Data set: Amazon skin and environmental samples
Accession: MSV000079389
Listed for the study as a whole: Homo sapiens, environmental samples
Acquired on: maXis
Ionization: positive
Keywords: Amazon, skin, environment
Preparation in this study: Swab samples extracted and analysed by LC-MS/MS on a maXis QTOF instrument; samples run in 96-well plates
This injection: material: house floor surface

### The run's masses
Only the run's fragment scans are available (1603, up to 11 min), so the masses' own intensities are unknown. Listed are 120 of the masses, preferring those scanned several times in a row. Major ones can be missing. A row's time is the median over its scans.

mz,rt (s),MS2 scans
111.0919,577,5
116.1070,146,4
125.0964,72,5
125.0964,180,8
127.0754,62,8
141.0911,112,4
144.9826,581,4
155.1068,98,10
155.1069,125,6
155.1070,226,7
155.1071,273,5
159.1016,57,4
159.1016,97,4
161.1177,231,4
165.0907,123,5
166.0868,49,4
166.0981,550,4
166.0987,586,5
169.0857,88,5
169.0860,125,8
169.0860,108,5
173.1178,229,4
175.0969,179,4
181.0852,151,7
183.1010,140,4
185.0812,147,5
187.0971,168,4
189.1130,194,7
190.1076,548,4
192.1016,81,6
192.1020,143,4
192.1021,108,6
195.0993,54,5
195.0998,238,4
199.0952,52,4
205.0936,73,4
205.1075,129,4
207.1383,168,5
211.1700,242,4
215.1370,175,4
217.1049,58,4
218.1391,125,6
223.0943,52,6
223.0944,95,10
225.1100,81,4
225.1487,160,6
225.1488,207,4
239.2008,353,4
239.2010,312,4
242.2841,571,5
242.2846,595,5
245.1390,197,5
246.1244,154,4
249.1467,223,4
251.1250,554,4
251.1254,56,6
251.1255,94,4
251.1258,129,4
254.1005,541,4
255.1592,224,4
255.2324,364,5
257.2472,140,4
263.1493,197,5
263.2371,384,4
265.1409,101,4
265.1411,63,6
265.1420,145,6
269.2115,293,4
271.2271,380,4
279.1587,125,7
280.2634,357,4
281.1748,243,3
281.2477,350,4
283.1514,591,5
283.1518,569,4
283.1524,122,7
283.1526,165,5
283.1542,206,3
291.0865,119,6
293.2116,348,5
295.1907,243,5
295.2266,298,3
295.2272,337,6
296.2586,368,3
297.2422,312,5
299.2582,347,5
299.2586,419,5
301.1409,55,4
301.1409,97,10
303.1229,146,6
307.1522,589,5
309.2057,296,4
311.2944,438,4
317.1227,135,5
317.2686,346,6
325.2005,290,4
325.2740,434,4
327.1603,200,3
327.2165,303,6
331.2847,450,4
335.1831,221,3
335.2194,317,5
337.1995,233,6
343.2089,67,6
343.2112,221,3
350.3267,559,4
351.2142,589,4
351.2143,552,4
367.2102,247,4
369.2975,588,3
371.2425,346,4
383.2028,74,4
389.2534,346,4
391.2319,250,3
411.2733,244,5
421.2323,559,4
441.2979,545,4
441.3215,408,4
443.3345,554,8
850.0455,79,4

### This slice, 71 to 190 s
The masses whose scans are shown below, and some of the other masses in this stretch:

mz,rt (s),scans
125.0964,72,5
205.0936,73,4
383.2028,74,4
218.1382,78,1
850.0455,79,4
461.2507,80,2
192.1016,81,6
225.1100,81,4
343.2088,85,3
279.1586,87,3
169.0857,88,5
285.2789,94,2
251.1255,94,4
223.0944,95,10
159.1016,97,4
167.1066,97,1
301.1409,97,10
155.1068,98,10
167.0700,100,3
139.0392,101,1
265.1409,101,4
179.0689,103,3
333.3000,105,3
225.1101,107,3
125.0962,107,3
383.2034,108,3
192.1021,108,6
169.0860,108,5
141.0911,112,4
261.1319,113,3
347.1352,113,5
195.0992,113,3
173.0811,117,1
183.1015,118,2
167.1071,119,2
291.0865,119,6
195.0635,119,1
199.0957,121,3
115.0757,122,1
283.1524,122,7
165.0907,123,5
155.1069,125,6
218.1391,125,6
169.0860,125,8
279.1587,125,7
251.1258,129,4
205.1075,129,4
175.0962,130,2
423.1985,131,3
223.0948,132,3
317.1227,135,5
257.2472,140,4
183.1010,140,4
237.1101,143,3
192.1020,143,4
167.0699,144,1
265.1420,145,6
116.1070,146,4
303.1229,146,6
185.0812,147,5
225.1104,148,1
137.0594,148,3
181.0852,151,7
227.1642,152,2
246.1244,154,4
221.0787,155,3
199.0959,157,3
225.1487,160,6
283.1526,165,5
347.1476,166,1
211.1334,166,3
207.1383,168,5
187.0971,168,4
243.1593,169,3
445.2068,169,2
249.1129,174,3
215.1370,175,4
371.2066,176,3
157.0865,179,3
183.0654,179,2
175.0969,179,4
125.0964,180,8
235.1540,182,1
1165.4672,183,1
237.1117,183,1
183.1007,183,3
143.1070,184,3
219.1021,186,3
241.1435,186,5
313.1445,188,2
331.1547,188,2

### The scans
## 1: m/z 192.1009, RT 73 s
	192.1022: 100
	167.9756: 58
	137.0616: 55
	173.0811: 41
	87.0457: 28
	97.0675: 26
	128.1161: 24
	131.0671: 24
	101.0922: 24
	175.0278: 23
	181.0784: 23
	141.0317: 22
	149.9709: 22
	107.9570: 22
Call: Tentative composition C11H14NO2+. This scan alone may not settle the call. Some main peaks are unassigned, so the spectrum may be mixed.

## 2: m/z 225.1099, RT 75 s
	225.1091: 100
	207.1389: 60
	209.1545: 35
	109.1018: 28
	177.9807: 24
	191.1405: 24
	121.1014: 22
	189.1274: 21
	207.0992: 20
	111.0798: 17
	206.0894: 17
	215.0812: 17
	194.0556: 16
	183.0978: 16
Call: Tentative composition C10H18NaO4+. The call may need more than this one scan.

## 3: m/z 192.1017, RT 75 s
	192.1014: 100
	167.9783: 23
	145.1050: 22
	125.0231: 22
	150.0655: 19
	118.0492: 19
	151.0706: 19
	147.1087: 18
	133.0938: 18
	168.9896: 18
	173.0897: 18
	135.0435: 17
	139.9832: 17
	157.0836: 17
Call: Tentative composition C11H14NO2+. This scan alone may not settle the call. Some main peaks are unassigned, so the spectrum may be mixed.

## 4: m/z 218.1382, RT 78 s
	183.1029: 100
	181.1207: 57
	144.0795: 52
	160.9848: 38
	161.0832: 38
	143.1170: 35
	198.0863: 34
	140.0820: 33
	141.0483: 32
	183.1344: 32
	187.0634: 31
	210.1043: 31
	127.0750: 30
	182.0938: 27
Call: Tentative composition C10H20NO4+. Some main peaks are unassigned, so the spectrum may be mixed.

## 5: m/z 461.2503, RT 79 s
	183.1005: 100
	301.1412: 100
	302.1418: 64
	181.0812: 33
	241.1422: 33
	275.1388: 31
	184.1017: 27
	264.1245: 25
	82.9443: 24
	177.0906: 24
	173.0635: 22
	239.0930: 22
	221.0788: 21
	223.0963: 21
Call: Tentative composition C24H38NaO7+. This scan alone may not settle the call.

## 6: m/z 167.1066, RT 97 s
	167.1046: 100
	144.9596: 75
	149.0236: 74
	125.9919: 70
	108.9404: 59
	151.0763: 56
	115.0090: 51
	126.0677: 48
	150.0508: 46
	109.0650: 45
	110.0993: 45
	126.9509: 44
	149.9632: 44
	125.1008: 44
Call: Fragments with one fitting formula: 151.0763 C9H11O2+.

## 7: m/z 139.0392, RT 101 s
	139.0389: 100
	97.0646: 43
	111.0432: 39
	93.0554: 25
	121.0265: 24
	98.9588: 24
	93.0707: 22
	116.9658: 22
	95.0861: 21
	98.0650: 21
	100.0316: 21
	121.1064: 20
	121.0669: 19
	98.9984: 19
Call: Tentative composition C7H7O3+.

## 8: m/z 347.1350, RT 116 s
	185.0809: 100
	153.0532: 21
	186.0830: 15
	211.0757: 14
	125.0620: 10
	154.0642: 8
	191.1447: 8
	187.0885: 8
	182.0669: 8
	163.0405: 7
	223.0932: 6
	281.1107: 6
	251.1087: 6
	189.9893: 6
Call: Likely formula C15H22O9 ([M+H]+, ion C15H23O9+). (p = 0.81). Likely class: Organooxygen compounds.
Assigned peaks:
  211.0757 = C14H11O2+
  185.0809 = C9H13O4+

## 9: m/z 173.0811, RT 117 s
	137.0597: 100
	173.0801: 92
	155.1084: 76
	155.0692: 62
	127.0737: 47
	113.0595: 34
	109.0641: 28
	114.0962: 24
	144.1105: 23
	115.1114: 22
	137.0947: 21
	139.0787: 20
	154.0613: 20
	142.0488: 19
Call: The ion is C8H13O4+.

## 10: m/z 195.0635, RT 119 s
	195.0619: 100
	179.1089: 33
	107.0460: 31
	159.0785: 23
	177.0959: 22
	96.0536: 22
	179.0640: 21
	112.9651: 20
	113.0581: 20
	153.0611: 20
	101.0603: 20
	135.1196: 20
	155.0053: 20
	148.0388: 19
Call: Tentative composition C8H12NaO4+. Some main peaks are unassigned, so the spectrum may be mixed.

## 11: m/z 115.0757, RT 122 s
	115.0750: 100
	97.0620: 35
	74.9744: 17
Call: The ion is C6H11O2+. This scan alone may not settle the call.

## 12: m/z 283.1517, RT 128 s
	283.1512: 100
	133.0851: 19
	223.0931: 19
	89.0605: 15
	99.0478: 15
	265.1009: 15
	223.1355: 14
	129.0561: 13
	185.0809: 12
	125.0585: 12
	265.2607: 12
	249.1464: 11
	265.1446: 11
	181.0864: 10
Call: Tentative composition C13H24NaO5+. The call may need more than this one scan.

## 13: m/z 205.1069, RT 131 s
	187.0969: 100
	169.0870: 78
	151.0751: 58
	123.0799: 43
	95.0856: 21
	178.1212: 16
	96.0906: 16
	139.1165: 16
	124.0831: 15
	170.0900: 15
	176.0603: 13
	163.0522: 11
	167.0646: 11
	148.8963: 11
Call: The ion is C9H17O5+. (p = 0.98).
Assigned peaks:
  187.0969 = C9H15O4+ (loss of H2O)
  169.0870 = C9H13O3+ (loss of 2 H2O)
  151.0751 = C9H11O2+ (loss of 3 H2O)
  123.0799 = C8H11O+
  95.0856 = C7H11+

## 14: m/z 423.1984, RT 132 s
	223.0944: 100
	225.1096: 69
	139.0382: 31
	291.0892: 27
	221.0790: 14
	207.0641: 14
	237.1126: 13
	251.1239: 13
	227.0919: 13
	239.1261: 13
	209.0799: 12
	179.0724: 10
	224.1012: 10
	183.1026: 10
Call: Tentative composition C20H32NaO8+. This scan alone may not settle the call. (p = 0.82).
Assigned peaks:
  251.1239 = C12H20NaO4+
  239.1261 = C11H20NaO4+
  237.1126 = C13H17O4+
  227.0919 = C11H15O5+
  225.1096 = C10H18NaO4+
  223.0944 = C10H16NaO4+
  221.0790 = C10H14NaO4+
  209.0799 = C11H13O4+
  183.1026 = C10H15O3+
  139.0382 = C7H7O3+

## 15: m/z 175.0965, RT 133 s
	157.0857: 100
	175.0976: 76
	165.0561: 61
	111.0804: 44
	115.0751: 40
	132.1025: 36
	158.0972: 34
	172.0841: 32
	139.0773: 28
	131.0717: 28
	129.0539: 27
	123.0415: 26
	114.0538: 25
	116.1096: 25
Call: Likely formula C8H14O4 ([M+H]+, ion C8H15O4+).

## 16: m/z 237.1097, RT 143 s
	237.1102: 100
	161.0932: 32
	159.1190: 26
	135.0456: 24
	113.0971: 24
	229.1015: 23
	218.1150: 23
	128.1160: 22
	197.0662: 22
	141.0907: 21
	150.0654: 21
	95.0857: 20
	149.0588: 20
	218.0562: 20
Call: Tentative composition C11H18NaO4+. Another ion of the same compound would help confirm this.

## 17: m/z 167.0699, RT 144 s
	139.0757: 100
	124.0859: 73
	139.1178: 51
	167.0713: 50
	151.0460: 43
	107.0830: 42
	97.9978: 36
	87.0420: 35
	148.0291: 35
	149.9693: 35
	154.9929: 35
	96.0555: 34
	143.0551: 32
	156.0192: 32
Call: Tentative composition C9H11O3+. Some main peaks are unassigned, so the spectrum may be mixed.

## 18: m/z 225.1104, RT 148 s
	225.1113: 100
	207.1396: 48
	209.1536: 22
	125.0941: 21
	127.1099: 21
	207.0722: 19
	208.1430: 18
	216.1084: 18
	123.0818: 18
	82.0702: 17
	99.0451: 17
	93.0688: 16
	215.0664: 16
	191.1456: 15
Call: Tentative composition C10H18NaO4+. This scan alone may not settle the call. Some main peaks are unassigned, so the spectrum may be mixed.

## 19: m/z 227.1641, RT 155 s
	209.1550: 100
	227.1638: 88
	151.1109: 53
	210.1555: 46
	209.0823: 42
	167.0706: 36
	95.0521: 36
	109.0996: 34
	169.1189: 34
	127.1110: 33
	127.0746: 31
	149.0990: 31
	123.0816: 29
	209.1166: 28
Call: The ion is C13H23O3+. Some main peaks are unassigned, so the spectrum may be mixed.

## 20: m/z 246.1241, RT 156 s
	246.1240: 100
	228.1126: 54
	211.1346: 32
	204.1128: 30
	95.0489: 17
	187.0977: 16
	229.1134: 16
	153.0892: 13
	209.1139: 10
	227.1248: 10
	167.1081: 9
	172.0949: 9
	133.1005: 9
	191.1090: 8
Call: [M+H]+ of C13H15N3O2; best candidate, uncertain: 4-Acetamidoantipyrine, CC(=O)Nc1c(C)n(C)n(-c2ccccc2)c1=O.

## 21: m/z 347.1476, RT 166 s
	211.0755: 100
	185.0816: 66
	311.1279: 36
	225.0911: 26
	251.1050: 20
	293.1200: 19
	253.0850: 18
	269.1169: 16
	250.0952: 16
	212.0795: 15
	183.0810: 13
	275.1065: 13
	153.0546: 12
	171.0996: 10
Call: Likely formula C19H22O6 ([M+H]+, ion C19H23O6+). (p = 0.92).
Candidates for C19H22O6 [M+H]+, with the chance of each:
  Oc1ccc2cc1-c1cc(ccc1O)CC(O)C(O)CC(O)C(O)C2 (0.35)
  Oc1ccc2cc1-c1cc(ccc1O)CC(O)C(O)C(O)CC(O)C2 (0.11)
  not listed (0.54)
Assigned peaks:
  311.1279 = C19H19O4+ (loss of 2 H2O)
  275.1065 = C19H15O2+
  269.1169 = C17H17O3+ (loss of C2H6O3)
  253.0850 = C16H13O3+
  251.1050 = C17H15O2+
  225.0911 = C15H13O2+
  211.0755 = C14H11O2+
  185.0816 = C9H13O4+
  183.0810 = C13H11O+
  153.0546 = C8H9O3+

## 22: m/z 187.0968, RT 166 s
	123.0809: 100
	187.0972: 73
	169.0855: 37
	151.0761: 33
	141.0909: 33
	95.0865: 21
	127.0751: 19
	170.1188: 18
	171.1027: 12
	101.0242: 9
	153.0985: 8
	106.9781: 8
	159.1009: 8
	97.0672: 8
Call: Likely formula C9H14O4 ([M+H]+, ion C9H15O4+). (p = 0.82).
Assigned peaks:
  187.0972 = C9H15O4+ (precursor)
  169.0855 = C9H13O3+ (loss of H2O)
  159.1009 = C8H15O3+ (loss of CO)
  151.0761 = C9H11O2+ (loss of 2 H2O)
  141.0909 = C8H13O2+ (loss of CH2O2)
  127.0751 = C7H11O2+ (loss of C2H4O2)
  123.0809 = C8H11O+ (loss of CH2O2 + H2O)
  101.0242 = C4H5O3+ (loss of C5H10O)
  95.0865 = C7H11+ (loss of C2H4O4)

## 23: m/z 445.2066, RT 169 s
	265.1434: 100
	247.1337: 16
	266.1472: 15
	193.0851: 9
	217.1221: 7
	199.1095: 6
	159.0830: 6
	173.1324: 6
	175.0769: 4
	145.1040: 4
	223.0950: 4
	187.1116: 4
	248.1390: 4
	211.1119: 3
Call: Level 3: C21H32O10 | [M+H]+ | CC(C=CC1(O)C2(C)COC1(C)CC(OC1OC(CO)C(O)C(O)C1O)C2)=CC(=O)O or isomer. Compound class: Prenol lipids.
Assigned peaks:
  265.1434 = C15H21O4+
  247.1337 = C15H19O3+
  217.1221 = C14H17O2+
  211.1119 = C15H15O+
  193.0851 = C11H13O3+
  187.1116 = C13H15O+
  173.1324 = C13H17+

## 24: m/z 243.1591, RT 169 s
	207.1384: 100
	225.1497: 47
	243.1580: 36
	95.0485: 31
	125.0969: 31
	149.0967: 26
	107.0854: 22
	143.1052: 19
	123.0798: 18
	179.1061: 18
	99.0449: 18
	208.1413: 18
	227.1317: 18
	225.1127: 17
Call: Likely formula C13H22O4 ([M+H]+, ion C13H23O4+). (p = 0.93).
Assigned peaks:
  243.1580 = C13H23O4+ (precursor)
  225.1497 = C13H21O3+ (loss of H2O)
  207.1384 = C13H19O2+ (loss of 2 H2O)
  179.1061 = C11H15O2+
  149.0967 = C10H13O+
  125.0969 = C8H13O+
  123.0798 = C8H11O+
  107.0854 = C8H11+
  99.0449 = C5H7O2+
  95.0485 = C6H7O+

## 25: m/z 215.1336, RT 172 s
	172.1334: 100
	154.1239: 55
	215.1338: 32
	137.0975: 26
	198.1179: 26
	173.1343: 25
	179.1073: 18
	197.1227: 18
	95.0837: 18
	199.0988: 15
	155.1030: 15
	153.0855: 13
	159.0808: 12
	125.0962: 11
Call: Mass differences fit H2O to 197.1227.

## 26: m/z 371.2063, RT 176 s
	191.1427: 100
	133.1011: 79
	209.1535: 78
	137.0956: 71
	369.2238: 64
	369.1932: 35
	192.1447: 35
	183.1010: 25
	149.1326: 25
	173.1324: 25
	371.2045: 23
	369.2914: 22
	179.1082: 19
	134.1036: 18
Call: The ion is C19H31O7+.

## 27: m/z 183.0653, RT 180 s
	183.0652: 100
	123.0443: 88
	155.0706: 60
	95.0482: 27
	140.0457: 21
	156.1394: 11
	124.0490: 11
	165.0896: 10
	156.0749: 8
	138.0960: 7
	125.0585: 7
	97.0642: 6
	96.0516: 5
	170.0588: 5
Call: Likely formula C9H10O4 ([M+H]+, ion C9H11O4+). This scan alone may not settle the call. (p = 0.84).
Candidates for C9H10O4 [M+H]+, with the chance of each:
  Syringaldehyde, COc1cc(C=O)cc(OC)c1O (0.29)
  2-hydroxy-4,6-dimethoxybenzaldehyde, COc1cc(O)c(C=O)c(OC)c1 (0.08)
  COC1=C(OC)C2OC2(C=O)C=C1 (0.06)
  not listed (0.57)
Assigned peaks:
  183.0652 = C9H11O4+ (precursor)
  155.0706 = C8H11O3+ (loss of CO)
  123.0443 = C7H7O2+ (loss of C2H4O2)
  97.0642 = C6H9O+ (loss of C3H2O3)
  95.0482 = C6H7O+ (loss of C3H4O3)

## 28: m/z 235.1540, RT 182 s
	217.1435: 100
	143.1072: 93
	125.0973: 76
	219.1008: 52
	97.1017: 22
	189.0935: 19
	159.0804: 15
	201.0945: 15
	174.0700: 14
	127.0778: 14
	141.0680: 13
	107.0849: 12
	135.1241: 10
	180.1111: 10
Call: Likely formula C11H22O5 ([M+H]+, ion C11H23O5+).

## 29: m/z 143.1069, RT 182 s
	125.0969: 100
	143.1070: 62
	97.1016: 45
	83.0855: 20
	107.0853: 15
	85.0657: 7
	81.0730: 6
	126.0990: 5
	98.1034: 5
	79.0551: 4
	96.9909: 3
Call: The ion is C8H15O2+. (p = 1.00). Likely class: Lactones.
Assigned peaks:
  143.1070 = C8H15O2+ (precursor)
  125.0969 = C8H13O+ (loss of H2O)
  107.0853 = C8H11+ (loss of 2 H2O)
  97.1016 = C7H13+ (loss of CH2O2)
  85.0657 = C5H9O+ (loss of C3H6O)
  83.0855 = C6H11+ (loss of C2H4O2)

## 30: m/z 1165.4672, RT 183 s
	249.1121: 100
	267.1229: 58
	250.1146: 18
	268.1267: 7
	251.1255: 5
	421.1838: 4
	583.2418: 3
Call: The ion is C56H77O26+. (p = 1.00). Likely class: Lignan glycosides.
Assigned peaks:
  421.1838 = C22H29O8+
  267.1229 = C14H19O5+
  249.1121 = C14H17O4+

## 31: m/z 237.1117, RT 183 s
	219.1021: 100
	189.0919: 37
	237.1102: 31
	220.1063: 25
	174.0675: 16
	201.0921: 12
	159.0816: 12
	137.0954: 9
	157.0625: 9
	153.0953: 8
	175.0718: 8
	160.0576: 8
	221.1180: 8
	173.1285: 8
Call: The ion is C13H17O4+. (p = 0.95).
Assigned peaks:
  237.1102 = C13H17O4+ (precursor)
  219.1021 = C13H15O3+ (loss of H2O)
  201.0921 = C13H13O2+ (loss of 2 H2O)
  189.0919 = C12H13O2+ (loss of CH4O2)
  174.0675 = C11H10O2+•
  137.0954 = C9H13O+

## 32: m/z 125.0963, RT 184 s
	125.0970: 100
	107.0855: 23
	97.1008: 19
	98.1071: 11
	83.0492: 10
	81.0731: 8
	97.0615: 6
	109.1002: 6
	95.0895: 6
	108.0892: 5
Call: The ion is C8H13O+. (p = 0.98).
Candidates for C8H12O [M+H]+, with the chance of each:
  2-methylhepta-2,4-dienal, CCC=CC=C(C)C=O (0.07)
  6-methylhepta-2,5-dienal, CC(C)=CCC=CC=O (0.04)
  not listed (0.89)
Assigned peaks:
  125.0970 = C8H13O+ (precursor)
  107.0855 = C8H11+ (loss of H2O)
  97.1008 = C7H13+ (loss of CO)
  83.0492 = C5H7O+ (loss of C3H6)

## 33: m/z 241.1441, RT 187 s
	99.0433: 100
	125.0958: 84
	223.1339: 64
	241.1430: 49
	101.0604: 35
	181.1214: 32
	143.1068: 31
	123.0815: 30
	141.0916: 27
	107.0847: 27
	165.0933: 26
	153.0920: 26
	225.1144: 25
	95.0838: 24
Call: Likely formula C13H20O4 ([M+H]+, ion C13H21O4+). (p = 0.71).
Assigned peaks:
  241.1430 = C13H21O4+ (precursor)
  223.1339 = C13H19O3+ (loss of H2O)
  181.1214 = C11H17O2+ (loss of C2H4O2)
  153.0920 = C9H13O2+ (loss of C4H8O2)
  143.1068 = C8H15O2+ (loss of C5H6O2)
  141.0916 = C8H13O2+
  125.0958 = C8H13O+
  123.0815 = C8H11O+
  107.0847 = C8H11+
  101.0604 = C5H9O2+
  99.0433 = C5H7O2+

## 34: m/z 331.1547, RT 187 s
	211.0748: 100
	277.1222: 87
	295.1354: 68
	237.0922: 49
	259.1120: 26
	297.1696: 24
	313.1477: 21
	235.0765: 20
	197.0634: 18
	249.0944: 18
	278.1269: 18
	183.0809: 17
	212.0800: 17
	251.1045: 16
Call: Likely formula C19H22O5 ([M+H]+, ion C19H23O5+). (p = 0.93).
Candidates for C19H22O5 [M+H]+, with the chance of each:
  Oc1ccc2cc1-c1cc(ccc1O)CC(O)C(O)CCC(O)C2 (0.24)
  Oc1ccc2cc1-c1cc(ccc1O)CC(O)C(O)CC(O)CC2 (0.09)
  not listed (0.67)
Assigned peaks:
  277.1222 = C19H17O2+ (loss of 3 H2O)
  259.1120 = C19H15O+
  237.0922 = C16H13O2+
  235.0765 = C16H11O2+
  211.0748 = C14H11O2+
  183.0809 = C13H11O+

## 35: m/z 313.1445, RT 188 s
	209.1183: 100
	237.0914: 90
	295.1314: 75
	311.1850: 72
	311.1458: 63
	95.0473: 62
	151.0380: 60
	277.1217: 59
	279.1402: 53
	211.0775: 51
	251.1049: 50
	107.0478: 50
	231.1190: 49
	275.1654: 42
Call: The ion is C19H21O4+. This scan alone may not settle the call.

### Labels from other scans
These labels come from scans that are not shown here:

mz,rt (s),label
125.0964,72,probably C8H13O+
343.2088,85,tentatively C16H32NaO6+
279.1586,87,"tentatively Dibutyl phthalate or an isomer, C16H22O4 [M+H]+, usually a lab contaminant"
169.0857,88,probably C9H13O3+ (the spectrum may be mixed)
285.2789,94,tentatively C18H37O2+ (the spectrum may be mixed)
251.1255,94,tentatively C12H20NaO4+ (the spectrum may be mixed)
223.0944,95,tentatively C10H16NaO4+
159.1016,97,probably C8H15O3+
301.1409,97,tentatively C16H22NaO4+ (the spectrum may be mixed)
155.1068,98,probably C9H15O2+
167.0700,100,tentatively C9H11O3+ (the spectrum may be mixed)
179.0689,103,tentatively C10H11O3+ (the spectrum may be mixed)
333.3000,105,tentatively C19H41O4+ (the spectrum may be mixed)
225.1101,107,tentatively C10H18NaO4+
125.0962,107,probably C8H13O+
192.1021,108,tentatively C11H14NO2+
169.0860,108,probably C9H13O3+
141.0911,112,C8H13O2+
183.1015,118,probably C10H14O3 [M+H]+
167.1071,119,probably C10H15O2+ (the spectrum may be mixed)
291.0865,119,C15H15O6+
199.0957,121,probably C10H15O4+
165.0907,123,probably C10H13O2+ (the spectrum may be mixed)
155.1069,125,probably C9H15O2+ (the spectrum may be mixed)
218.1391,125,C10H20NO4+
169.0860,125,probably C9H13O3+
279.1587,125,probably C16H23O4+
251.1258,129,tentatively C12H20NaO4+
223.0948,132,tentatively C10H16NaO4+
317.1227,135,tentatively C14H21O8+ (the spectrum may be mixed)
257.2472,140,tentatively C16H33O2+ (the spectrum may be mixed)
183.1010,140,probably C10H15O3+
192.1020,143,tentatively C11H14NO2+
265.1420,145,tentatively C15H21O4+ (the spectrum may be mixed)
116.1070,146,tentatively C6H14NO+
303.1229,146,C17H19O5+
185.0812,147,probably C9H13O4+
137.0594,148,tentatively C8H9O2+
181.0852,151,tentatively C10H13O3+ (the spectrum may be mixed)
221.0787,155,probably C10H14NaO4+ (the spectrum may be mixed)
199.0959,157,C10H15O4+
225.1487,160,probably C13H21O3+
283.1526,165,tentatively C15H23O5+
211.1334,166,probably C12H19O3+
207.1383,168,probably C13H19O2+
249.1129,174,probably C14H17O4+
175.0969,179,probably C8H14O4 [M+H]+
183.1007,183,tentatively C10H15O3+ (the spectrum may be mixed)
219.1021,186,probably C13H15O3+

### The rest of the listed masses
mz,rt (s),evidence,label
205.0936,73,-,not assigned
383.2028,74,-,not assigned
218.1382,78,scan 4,tentatively C10H20NO4+ (the spectrum may be mixed)
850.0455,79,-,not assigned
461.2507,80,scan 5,tentatively C24H38NaO7+
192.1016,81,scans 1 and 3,tentatively C11H14NO2+ (the spectrum may be mixed)
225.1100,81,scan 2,tentatively C10H18NaO4+
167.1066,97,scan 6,not assigned
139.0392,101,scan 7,tentatively C7H7O3+
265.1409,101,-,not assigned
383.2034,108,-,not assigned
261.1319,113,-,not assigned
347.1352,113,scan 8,probably C15H22O9 [M+H]+
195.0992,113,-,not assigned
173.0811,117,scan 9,probably C8H13O4+
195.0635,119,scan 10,tentatively C8H12NaO4+ (the spectrum may be mixed)
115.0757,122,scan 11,probably C6H11O2+
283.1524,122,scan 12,tentatively C13H24NaO5+
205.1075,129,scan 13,C9H17O5+
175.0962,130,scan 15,probably C8H14O4 [M+H]+
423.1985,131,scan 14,tentatively C20H32NaO8+
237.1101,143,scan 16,tentatively C11H18NaO4+
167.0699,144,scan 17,tentatively C9H11O3+ (the spectrum may be mixed)
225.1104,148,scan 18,tentatively C10H18NaO4+ (the spectrum may be mixed)
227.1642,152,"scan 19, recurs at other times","probably C13H23O3+ (the spectrum may be mixed) (perhaps background, or a peak's tail)"
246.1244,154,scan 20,"tentatively 4-Acetamidoantipyrine, C13H15N3O2 [M+H]+"
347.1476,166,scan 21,probably C19H22O6 [M+H]+
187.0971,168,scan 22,probably C9H14O4 [M+H]+
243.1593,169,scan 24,probably C13H22O4 [M+H]+
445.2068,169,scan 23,"tentatively CC(C=CC1(O)C2(C)COC1(C)CC(OC1OC(CO)C(O)C(O)C1O)C2)=CC(=O)O or an isomer, C21H32O10 [M+H]+"
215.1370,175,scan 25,not assigned
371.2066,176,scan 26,probably C19H31O7+
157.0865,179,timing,probably [M+H-H2O]+ of the molecule that gives 175.0969 (C8H14O4)
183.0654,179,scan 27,probably C9H10O4 [M+H]+
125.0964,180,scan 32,C8H13O+
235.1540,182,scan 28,probably C11H22O5 [M+H]+
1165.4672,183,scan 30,C56H77O26+
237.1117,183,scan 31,C13H17O4+
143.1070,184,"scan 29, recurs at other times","C8H15O2+ (perhaps background, or a peak's tail)"
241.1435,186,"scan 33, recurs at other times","probably C13H20O4 [M+H]+ (perhaps background, or a peak's tail)"
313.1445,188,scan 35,probably C19H21O4+
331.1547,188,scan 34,probably C19H22O5 [M+H]+

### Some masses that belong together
- At 179 s, 2 masses probably come from one molecule, C8H14O4: 175.0969 [M+H]+ and 157.0865 [M+H-H2O]+.